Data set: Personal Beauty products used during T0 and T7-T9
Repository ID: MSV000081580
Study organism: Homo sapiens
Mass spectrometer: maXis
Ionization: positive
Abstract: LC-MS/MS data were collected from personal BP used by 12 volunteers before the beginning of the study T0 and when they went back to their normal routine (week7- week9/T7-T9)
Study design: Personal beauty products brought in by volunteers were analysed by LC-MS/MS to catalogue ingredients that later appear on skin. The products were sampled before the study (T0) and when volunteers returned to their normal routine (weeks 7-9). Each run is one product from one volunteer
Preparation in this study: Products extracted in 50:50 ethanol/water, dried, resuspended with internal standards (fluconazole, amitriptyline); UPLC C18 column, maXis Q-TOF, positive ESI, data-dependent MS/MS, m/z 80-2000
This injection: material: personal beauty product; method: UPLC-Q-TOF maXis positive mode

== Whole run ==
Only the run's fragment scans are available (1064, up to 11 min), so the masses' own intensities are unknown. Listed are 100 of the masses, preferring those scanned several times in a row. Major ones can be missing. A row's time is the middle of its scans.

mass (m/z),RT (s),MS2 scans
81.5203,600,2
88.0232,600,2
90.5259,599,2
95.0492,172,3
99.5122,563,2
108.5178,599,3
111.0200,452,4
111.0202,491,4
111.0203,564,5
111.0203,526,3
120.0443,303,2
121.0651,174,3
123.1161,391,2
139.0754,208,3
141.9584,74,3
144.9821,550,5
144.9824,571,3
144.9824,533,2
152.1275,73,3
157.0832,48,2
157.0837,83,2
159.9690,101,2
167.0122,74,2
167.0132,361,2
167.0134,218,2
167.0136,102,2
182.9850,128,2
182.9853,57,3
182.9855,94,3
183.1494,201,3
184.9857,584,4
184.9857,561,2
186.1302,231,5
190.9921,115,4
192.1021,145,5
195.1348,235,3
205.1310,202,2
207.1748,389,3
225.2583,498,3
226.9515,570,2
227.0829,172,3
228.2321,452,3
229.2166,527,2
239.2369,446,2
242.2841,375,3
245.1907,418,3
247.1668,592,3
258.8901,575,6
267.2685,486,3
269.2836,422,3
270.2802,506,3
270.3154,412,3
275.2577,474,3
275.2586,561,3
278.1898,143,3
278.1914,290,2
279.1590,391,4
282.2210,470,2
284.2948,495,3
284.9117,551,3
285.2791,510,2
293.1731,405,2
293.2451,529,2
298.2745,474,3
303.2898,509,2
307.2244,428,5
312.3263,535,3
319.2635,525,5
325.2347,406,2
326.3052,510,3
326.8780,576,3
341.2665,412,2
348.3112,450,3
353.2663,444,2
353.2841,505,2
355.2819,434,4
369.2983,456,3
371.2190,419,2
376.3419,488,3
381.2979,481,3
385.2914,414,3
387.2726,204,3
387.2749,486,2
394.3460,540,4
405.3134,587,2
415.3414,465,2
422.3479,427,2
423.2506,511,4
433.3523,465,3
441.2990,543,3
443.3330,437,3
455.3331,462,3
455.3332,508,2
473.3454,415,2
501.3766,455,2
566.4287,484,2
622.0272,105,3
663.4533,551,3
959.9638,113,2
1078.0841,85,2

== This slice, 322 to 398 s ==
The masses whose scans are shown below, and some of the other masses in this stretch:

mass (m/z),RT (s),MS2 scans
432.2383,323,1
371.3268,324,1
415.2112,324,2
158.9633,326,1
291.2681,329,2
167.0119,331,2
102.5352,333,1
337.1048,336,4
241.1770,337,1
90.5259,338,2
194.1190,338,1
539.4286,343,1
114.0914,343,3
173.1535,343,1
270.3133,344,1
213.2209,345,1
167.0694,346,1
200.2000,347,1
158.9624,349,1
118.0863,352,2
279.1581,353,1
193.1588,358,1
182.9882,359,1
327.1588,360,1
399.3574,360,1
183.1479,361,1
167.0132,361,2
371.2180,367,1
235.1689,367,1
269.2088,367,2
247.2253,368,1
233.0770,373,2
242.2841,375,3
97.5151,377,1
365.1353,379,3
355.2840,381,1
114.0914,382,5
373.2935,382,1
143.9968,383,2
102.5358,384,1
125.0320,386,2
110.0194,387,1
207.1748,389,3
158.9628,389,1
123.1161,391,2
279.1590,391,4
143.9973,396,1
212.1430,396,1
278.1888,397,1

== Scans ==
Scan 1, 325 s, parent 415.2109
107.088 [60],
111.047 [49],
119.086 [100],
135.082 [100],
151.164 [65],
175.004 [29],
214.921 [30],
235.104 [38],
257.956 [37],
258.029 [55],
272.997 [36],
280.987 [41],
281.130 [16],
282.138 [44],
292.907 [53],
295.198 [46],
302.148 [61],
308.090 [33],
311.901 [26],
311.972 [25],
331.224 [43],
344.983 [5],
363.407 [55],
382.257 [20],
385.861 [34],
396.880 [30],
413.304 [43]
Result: Best ion formula, uncertain: C24H31O6+. A better scan would help confirm this. Much of the strong signal is not assigned to this ion.

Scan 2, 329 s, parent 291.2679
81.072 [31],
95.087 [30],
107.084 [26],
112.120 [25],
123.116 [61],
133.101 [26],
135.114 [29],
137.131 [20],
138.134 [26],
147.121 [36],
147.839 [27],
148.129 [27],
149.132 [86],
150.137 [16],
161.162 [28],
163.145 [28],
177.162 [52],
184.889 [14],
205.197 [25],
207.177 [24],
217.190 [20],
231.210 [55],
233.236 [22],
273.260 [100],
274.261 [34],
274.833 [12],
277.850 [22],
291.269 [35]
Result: The ion is C20H35O+. Much of the strong signal is not assigned to this ion.

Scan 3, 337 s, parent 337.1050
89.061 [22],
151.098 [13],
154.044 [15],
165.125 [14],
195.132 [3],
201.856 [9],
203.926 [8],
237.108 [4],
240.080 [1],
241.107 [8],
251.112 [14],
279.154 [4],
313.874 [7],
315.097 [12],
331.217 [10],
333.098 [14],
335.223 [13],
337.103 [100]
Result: The ion is C18H18NaO5+. This ion alone may not settle the call.

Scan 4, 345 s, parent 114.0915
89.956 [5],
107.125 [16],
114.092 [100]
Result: Best ion formula, uncertain: C6H12NO+. A better scan would help confirm this.

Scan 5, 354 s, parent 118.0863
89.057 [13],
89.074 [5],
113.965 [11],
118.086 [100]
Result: The ion is C5H12NO2+.

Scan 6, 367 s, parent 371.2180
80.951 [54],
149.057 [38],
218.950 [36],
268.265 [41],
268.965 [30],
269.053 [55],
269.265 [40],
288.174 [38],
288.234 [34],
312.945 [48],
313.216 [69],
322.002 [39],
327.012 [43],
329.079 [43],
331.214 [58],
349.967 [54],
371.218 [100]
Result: The ion is C21H32NaO4+. This ion alone may not settle the call. Much of the strong signal is not assigned to this ion.

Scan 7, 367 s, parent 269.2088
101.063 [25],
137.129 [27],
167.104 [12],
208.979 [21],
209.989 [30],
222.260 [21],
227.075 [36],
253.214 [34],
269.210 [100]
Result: The ion is C14H30NaO3+. This ion alone may not settle the call.

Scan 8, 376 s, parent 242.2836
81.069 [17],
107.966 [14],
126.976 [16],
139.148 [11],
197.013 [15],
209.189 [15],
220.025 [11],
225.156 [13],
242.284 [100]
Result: Best ion formula, uncertain: C16H36N+.

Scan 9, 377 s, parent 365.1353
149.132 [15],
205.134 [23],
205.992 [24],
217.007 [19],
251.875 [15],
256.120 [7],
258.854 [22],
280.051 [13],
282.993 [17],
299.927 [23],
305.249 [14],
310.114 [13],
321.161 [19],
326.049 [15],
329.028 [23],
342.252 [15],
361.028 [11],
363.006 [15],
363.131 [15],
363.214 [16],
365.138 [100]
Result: Best ion formula, uncertain: C20H22NaO5+. This ion alone may not settle the call. Much of the strong signal is not assigned to this ion.

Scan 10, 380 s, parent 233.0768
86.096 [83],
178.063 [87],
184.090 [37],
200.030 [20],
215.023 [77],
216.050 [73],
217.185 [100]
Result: Precursor loses NH3 to 216.050. Formula: undetermined. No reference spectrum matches.

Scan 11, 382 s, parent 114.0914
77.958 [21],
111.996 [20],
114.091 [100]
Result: Best ion formula, uncertain: C6H12NO+. A better scan would help confirm this.

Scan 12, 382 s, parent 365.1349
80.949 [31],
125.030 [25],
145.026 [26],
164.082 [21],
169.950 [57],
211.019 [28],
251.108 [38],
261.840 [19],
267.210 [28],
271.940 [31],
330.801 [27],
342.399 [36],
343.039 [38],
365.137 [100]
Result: Best ion formula, uncertain: C20H22NaO5+. This ion alone may not settle the call. Much of the strong signal is not assigned to this ion.

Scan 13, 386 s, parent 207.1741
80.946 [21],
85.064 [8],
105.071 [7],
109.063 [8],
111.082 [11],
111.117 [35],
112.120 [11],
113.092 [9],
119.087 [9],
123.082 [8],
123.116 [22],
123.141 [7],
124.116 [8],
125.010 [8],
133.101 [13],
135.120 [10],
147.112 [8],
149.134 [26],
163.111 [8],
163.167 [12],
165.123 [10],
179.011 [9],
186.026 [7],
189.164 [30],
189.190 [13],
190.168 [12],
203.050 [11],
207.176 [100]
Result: Likely formula C14H22O ([M+H]+, ion C14H23O+).

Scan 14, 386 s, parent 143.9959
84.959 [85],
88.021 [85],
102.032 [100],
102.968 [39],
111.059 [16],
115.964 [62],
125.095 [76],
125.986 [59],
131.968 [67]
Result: Likely inorganic or metal-containing ion. A better scan would help confirm this. (p = 0.73)

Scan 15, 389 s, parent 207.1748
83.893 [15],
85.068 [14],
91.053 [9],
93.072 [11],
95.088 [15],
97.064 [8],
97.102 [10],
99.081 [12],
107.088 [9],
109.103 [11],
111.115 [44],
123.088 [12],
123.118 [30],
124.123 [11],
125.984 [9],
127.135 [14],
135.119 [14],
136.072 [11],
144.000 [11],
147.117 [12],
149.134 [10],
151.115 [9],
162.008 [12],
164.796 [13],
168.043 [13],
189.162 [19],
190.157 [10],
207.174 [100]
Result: Likely formula C14H22O ([M+H]+, ion C14H23O+). Much of the strong signal is not assigned to this ion.

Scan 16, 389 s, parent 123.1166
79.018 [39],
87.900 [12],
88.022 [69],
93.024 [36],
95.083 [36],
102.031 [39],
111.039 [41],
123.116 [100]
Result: Best ion formula, uncertain: C9H15+. A better scan would help confirm this. Much of the strong signal is not assigned to this ion.

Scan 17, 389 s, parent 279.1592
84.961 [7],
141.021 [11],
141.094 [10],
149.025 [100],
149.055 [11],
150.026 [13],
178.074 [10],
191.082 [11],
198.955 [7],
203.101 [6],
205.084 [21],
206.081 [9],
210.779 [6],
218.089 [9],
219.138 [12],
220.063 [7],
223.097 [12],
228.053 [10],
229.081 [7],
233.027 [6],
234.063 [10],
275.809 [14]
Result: The ion is C16H23O4+.

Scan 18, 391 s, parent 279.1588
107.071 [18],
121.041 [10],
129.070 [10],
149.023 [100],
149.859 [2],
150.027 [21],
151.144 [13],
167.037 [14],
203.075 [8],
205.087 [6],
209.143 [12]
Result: Likely formula C16H22O4 ([M+H]+, ion C16H23O4+). (p = 0.97). Likely class: Benzene and substituted derivatives.
Peak assignments: 205.087: C12H13O3+ loss of C4H10O | 149.023: C8H5O3+ | 129.070: C10H9+ | 107.071: C4H11O3+

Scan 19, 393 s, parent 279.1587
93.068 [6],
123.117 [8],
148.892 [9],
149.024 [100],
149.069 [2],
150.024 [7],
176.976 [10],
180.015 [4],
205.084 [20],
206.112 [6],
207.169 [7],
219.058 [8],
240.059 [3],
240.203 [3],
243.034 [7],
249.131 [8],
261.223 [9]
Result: [M+H]+ of C16H22O4; a weak lead is Dibutyl phthalate, CCCCOC(=O)c1ccccc1C(=O)OCCCC or something close to it. (p = 0.65). Likely class: Benzene and substituted derivatives.
Candidates for C16H22O4 [M+H]+, with the chance of each: Dibutyl phthalate, CCCCOC(=O)c1ccccc1C(=O)OCCCC 43% | Butyl isobutyl phthalate, CCCCOC(=O)c1ccccc1C(=O)OCC(C)C 10% | not listed 47%
Peak assignments: 205.084: C12H13O3+ loss of C4H10O | 149.024: C8H5O3+ | 123.117: C9H15+

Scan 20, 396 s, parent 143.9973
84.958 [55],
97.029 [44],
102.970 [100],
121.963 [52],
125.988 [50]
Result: Likely inorganic or metal-containing ion. (p = 0.80)

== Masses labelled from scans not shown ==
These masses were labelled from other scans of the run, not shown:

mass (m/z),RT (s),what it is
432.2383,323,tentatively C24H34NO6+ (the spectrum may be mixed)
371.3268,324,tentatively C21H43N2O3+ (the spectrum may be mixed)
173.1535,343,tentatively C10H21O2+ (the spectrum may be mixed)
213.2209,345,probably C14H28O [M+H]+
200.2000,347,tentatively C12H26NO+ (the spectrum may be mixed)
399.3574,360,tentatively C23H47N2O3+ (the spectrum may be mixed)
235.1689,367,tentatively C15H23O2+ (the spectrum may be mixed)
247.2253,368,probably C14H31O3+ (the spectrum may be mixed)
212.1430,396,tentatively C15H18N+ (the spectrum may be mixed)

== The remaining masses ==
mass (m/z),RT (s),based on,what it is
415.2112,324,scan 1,tentatively C24H31O6+ (the spectrum may be mixed)
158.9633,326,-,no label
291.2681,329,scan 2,probably C20H35O+ (the spectrum may be mixed)
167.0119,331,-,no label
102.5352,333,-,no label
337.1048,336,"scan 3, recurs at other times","probably C18H18NaO5+ (perhaps background, or a peak's tail)"
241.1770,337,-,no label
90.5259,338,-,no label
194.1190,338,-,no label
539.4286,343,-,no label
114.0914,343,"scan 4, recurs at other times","tentatively C6H12NO+ (perhaps background, or a peak's tail)"
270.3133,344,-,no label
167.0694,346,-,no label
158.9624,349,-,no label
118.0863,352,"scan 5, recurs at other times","probably C5H12NO2+ (perhaps background, or a peak's tail)"
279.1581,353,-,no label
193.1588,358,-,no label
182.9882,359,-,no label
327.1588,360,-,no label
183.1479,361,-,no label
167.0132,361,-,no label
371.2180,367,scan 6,probably C21H32NaO4+ (the spectrum may be mixed)
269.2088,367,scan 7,probably C14H30NaO3+
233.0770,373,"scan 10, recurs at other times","no label (perhaps background, or a peak's tail)"
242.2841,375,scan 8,tentatively C16H36N+
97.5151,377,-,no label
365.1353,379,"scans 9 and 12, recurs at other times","tentatively C20H22NaO5+ (the spectrum may be mixed) (perhaps background, or a peak's tail)"
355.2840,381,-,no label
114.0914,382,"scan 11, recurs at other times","tentatively C6H12NO+ (perhaps background, or a peak's tail)"
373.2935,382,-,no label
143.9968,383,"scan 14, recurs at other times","probably an inorganic or metal-containing ion (perhaps background, or a peak's tail)"
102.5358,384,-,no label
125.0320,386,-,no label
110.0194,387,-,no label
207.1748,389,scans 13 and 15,probably C14H22O [M+H]+
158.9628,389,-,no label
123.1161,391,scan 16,tentatively C9H15+ (the spectrum may be mixed)
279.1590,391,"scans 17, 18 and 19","tentatively Dibutyl phthalate or an isomer, C16H22O4 [M+H]+, usually a lab contaminant"
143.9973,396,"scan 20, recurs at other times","probably an inorganic or metal-containing ion (perhaps background, or a peak's tail)"
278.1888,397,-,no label